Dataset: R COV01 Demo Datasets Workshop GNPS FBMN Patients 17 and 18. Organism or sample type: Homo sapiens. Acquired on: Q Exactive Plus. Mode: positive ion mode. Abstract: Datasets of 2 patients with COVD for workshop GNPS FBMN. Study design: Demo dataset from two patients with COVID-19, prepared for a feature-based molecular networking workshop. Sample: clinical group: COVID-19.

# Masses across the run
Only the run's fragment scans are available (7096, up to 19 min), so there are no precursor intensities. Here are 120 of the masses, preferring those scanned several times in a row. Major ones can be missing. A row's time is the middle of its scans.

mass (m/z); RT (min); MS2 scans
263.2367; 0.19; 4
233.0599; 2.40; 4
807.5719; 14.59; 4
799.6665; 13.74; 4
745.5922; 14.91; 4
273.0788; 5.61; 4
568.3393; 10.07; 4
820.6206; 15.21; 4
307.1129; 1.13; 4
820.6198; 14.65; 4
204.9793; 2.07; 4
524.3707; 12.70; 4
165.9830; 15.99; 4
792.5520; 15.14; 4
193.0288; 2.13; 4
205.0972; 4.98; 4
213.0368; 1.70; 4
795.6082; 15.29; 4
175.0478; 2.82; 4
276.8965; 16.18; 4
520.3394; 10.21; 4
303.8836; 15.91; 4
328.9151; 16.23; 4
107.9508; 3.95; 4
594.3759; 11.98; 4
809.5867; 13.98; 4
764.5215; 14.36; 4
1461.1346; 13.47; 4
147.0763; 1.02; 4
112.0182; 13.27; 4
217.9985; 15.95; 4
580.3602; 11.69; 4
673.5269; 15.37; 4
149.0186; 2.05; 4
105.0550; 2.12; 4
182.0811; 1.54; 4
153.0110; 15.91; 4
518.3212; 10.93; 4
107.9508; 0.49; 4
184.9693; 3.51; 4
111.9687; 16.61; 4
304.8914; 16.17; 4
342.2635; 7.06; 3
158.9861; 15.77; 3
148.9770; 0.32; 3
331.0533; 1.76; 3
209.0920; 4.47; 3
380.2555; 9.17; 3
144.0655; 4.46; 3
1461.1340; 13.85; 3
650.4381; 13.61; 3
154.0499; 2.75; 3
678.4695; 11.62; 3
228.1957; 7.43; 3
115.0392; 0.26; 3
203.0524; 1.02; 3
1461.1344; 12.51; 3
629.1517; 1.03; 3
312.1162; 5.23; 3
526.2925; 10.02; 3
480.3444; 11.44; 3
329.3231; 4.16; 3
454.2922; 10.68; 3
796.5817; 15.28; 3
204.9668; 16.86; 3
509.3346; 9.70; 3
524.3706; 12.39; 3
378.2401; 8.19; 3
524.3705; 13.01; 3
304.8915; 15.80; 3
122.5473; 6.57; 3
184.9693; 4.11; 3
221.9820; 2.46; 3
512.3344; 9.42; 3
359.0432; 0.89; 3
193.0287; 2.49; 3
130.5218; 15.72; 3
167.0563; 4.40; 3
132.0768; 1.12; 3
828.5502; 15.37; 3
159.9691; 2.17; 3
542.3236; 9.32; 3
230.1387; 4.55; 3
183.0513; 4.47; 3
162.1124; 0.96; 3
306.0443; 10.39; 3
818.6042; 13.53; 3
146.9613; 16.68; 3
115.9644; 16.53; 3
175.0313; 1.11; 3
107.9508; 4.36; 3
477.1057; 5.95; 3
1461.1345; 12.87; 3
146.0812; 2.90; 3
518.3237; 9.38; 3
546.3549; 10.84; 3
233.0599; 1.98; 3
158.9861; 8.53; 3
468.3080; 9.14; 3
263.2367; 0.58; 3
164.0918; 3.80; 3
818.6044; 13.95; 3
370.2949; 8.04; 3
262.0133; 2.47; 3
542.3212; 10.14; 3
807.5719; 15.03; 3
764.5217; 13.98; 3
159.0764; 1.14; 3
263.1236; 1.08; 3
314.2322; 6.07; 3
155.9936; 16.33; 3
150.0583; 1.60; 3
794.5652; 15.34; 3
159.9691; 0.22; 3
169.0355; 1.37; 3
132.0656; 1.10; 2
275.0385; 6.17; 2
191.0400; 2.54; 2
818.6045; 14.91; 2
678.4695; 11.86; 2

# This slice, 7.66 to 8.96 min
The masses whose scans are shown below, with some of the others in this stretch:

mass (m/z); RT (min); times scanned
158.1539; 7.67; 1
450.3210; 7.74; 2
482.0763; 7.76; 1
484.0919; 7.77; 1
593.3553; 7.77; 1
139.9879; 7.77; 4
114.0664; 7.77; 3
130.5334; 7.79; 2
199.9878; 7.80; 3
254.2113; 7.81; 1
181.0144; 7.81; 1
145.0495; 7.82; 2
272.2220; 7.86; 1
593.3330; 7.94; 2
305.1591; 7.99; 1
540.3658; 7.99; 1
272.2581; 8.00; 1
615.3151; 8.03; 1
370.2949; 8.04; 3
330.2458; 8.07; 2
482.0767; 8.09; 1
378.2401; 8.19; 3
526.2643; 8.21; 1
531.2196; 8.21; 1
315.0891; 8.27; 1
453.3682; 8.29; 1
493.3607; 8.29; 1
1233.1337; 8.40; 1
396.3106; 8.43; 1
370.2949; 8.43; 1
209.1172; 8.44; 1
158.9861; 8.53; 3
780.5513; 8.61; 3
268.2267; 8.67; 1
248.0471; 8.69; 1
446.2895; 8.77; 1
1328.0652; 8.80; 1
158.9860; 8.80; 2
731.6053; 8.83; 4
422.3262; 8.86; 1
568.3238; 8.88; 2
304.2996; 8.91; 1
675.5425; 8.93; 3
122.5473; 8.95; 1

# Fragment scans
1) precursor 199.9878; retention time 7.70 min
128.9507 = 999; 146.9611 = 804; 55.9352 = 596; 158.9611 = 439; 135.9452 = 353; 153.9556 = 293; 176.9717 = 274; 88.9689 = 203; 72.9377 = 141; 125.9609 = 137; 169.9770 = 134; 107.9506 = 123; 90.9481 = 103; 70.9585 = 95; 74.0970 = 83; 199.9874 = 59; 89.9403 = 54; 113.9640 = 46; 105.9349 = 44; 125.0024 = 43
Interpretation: Reads as inorganic or metal-containing ion. Estimated probability 0.80.

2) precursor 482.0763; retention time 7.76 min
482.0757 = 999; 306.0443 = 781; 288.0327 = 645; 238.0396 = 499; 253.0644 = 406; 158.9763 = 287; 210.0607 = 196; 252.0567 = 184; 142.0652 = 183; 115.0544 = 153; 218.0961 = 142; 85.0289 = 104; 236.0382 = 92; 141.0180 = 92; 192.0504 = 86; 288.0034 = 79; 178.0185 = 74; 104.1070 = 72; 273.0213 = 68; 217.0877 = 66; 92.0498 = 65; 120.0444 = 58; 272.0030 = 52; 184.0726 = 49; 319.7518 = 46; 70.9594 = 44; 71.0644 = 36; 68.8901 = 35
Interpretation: By mass alone: 142.0652 C10H8N+, 120.0444 C7H6NO+, 115.0544 C9H7+, 104.1070 C5H14NO+, 92.0498 C6H6N+, 85.0289 C4H5O2+.

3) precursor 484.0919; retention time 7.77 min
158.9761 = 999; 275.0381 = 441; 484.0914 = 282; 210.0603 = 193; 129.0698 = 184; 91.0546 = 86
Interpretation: By mass alone: 129.0698 C10H9+, 91.0546 C7H7+.

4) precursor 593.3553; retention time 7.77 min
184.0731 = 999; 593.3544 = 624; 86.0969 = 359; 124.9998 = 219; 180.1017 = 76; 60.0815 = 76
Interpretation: A weak lead: PC 20:3;O, C28H50NO9P, [M+NH4]+. Estimated probability 0.64.
Peak formulas, by exact mass: 593.3544: C28H54N2O9P+ precursor; 184.0731: C5H15NO4P+; 180.1017: C10H14NO2+; 124.9998: C2H6O4P+; 86.0969: C5H12N+; 60.0815: C3H10N+

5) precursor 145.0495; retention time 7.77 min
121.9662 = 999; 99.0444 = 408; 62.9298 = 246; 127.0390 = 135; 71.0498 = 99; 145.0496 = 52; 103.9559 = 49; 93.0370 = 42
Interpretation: The ion is C6H9O4+. Some main peaks are unassigned, so the spectrum may be mixed.

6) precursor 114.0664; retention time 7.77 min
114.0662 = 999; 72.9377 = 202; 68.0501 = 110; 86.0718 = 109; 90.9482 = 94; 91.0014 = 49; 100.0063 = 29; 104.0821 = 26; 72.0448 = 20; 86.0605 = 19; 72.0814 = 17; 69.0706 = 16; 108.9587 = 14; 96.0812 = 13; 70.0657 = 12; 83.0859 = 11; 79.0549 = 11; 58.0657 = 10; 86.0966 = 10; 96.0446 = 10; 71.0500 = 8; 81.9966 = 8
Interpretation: Ion formula probably C4H8N3O+. The call may need more than this one scan.

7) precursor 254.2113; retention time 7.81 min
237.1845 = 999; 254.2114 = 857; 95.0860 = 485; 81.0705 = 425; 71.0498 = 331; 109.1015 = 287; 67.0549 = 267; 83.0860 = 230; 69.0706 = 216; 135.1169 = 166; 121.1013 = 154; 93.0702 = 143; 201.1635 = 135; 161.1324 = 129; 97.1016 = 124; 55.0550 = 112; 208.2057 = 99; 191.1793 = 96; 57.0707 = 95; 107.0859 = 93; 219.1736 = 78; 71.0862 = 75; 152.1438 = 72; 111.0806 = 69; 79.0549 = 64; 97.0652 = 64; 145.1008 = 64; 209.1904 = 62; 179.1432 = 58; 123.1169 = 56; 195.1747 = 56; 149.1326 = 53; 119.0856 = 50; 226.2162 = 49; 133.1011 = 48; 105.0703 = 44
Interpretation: The ion is C15H28NO2+. Estimated probability 1.00.
Peak formulas, by exact mass: 254.2114: C15H28NO2+ precursor; 226.2162: C14H28NO+ (CO lost); 209.1904: C14H25O+ (CH3NO lost); 208.2057: C14H26N+ (CH2O2 lost); 201.1635: C15H21+ (2 H2O + NH3 lost); 195.1747: C13H23O+ (C2H5NO lost); 191.1793: C14H23+ (CH5NO2 lost); 179.1432: C12H19O+ (C3H9NO lost); 161.1324: C12H17+; 152.1438: C10H18N+; 149.1326: C11H17+; 135.1169: C10H15+; 133.1011: C10H13+; 123.1169: C9H15+; 121.1013: C9H13+; 119.0856: C9H11+; 111.0806: C7H11O+; 109.1015: C8H13+; 107.0859: C8H11+; 105.0703: C8H9+; 97.1016: C7H13+; 97.0652: C6H9O+; 95.0860: C7H11+; 93.0702: C7H9+; 83.0860: C6H11+; 81.0705: C6H9+; 79.0549: C6H7+; 71.0862: C5H11+; 71.0498: C4H7O+; 69.0706: C5H9+; 67.0549: C5H7+; 57.0707: C4H9+; 55.0550: C4H7+

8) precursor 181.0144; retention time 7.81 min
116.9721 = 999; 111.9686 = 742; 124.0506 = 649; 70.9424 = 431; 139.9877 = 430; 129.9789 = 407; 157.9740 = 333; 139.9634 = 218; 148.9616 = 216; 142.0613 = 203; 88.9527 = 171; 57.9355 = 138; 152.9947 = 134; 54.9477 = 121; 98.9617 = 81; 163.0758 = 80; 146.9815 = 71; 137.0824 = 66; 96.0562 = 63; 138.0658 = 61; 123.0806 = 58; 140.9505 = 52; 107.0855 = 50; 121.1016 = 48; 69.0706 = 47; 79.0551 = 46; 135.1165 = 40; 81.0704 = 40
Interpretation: Reads as inorganic or metal-containing ion. Estimated probability 0.80.

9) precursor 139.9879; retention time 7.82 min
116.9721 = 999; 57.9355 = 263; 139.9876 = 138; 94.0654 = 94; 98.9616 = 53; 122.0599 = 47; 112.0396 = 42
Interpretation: Reads as inorganic or metal-containing ion. This scan alone may not settle the call. Estimated probability 0.78.

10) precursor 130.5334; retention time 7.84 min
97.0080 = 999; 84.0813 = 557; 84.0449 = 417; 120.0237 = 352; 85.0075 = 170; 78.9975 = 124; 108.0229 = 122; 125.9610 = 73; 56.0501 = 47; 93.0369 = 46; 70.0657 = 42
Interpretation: Unassigned.

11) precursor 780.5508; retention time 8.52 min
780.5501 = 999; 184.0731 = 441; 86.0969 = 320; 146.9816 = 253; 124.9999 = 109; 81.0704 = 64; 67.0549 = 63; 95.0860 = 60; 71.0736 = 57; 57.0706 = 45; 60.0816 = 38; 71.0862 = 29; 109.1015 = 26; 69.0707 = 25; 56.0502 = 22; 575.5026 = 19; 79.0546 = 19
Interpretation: The ion is C42H80NNaO8P+. Estimated probability 0.98. Likely class: Glycerophospholipids. This ion alone may not settle the call.
Peak formulas, by exact mass: 780.5501: C42H80NNaO8P+ precursor; 575.5026: C35H68NaO4+; 146.9816: C2H5NaO4P+; 109.1015: C8H13+; 95.0860: C7H11+; 86.0969: C5H12N+; 81.0704: C6H9+; 79.0546: C6H7+; 71.0862: C5H11+; 69.0707: C5H9+; 67.0549: C5H7+; 60.0816: C3H10N+; 57.0706: C4H9+; 56.0502: C3H6N+

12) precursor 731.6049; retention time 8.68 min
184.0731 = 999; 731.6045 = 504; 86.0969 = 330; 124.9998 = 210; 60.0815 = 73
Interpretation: Lipid: SM 36:1;O2 (C41H83N2O6P, [M+H]+).
Peak formulas, by exact mass: 731.6045: C41H84N2O6P+ precursor; 184.0731: C5H15NO4P+; 124.9998: C2H6O4P+; 86.0969: C5H12N+; 60.0815: C3H10N+

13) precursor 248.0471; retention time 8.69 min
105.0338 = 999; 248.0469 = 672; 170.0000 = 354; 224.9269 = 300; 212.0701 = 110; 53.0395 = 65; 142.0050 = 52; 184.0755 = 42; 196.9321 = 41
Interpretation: Ion C13H11ClNO2+, likely [M+H]+ of C13H10ClNO2; structure open. Estimated probability 0.98. Likely class: Benzene and substituted derivatives.
Peak formulas, by exact mass: 248.0469: C13H11ClNO2+ precursor; 184.0755: C12H10NO+ (CHClO lost); 170.0000: C7H5ClNO2+ (C6H6 lost); 142.0050: C6H5ClNO+; 105.0338: C7H5O+; 53.0395: C4H5+

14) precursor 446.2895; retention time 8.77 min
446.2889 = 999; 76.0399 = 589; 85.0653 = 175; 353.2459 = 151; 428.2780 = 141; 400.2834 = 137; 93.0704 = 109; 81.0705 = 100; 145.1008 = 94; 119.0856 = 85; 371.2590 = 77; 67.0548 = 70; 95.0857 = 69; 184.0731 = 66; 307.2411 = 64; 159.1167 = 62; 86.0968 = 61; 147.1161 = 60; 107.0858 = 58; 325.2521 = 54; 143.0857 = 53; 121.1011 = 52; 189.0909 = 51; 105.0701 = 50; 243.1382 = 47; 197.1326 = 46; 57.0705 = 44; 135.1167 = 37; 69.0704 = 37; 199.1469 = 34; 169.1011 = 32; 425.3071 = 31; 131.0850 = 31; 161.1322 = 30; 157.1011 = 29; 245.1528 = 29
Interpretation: The ion is C26H40NO5+. Estimated probability 0.99.
Peak formulas, by exact mass: 446.2889: C26H40NO5+ precursor; 371.2590: C24H35O3+ (C2H5NO2 lost); 243.1382: C16H19O2+; 197.1326: C15H17+; 189.0909: C12H13O2+; 169.1011: C13H13+; 161.1322: C12H17+; 159.1167: C12H15+; 157.1011: C12H13+; 145.1008: C11H13+; 143.0857: C11H11+; 135.1167: C10H15+; 131.0850: C10H11+; 121.1011: C9H13+; 119.0856: C9H11+; 107.0858: C8H11+; 105.0701: C8H9+; 95.0857: C7H11+; 93.0704: C7H9+; 86.0968: C5H12N+; 85.0653: C5H9O+; 81.0705: C6H9+; 76.0399: C2H6NO2+; 69.0704: C5H9+; 67.0548: C5H7+; 57.0705: C4H9+

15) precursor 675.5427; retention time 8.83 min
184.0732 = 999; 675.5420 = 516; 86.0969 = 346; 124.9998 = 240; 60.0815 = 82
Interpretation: Level 3: SM 32:1;O2 | C37H75N2O6P | [M+H]+.
Peak formulas, by exact mass: 675.5420: C37H76N2O6P+ precursor; 184.0732: C5H15NO4P+; 124.9998: C2H6O4P+; 86.0969: C5H12N+; 60.0815: C3H10N+

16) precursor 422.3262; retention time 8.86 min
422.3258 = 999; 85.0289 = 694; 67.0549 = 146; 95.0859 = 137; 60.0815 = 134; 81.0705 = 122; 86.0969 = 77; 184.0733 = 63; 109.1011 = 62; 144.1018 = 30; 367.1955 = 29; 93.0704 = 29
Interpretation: The ion is C25H44NO4+. Estimated probability 1.00. Likely class: Fatty Acyls.
Peak formulas, by exact mass: 422.3258: C25H44NO4+ precursor; 144.1018: C7H14NO2+; 109.1011: C8H13+; 95.0859: C7H11+; 93.0704: C7H9+; 86.0969: C5H12N+; 85.0289: C4H5O2+; 81.0705: C6H9+; 67.0549: C5H7+; 60.0815: C3H10N+

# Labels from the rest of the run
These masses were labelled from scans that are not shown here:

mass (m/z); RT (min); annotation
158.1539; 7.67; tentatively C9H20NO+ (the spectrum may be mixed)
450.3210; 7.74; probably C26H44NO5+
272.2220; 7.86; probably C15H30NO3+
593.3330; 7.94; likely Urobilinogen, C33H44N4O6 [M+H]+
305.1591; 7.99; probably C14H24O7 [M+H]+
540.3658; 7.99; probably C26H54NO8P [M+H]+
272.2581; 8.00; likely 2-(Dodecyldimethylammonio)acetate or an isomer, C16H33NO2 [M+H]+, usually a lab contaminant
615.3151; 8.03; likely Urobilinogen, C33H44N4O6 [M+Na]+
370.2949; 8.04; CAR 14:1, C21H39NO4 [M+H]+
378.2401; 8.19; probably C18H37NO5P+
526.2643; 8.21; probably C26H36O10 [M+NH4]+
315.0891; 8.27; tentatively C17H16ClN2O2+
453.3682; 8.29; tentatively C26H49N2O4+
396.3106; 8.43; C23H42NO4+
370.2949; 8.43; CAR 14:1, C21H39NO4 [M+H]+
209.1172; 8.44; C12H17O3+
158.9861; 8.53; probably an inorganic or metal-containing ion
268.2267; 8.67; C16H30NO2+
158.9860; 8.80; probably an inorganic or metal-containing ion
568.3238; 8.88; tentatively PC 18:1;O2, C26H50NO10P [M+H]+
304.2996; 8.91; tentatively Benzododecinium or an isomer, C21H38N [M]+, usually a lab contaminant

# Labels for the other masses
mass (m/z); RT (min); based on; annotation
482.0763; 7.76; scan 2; not assigned
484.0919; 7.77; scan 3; not assigned
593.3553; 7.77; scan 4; tentatively PC 20:3;O, C28H50NO9P [M+NH4]+
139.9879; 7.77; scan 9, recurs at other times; probably an inorganic or metal-containing ion (perhaps background, or a peak's tail)
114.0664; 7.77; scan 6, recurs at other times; tentatively C4H8N3O+ (perhaps background, or a peak's tail)
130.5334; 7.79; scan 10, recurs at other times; not assigned (perhaps background, or a peak's tail)
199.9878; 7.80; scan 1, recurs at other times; probably an inorganic or metal-containing ion (perhaps background, or a peak's tail)
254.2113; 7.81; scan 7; C15H28NO2+
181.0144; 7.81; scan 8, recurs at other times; probably an inorganic or metal-containing ion (perhaps background, or a peak's tail)
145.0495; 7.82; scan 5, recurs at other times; probably C6H9O4+ (the spectrum may be mixed) (perhaps background, or a peak's tail)
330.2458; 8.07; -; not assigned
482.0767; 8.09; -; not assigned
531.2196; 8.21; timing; probably [M+Na]+ of the molecule that gives 526.2643 (C26H36O10)
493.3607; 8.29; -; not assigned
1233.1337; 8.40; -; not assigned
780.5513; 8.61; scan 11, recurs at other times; probably C42H80NNaO8P+ (perhaps background, or a peak's tail)
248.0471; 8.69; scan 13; probably C13H10ClNO2 [M+H]+
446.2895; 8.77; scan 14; C26H40NO5+
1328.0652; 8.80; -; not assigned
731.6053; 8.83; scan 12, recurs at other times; SM 36:1;O2, C41H83N2O6P [M+H]+ (perhaps background, or a peak's tail)
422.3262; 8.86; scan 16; C25H44NO4+
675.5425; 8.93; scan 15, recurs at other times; SM 32:1;O2, C37H75N2O6P [M+H]+ (perhaps background, or a peak's tail)
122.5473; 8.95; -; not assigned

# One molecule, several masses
- At 8.21 min, 2 masses probably come from one molecule, C26H36O10: 526.2643 [M+NH4]+ and 531.2196 [M+Na]+.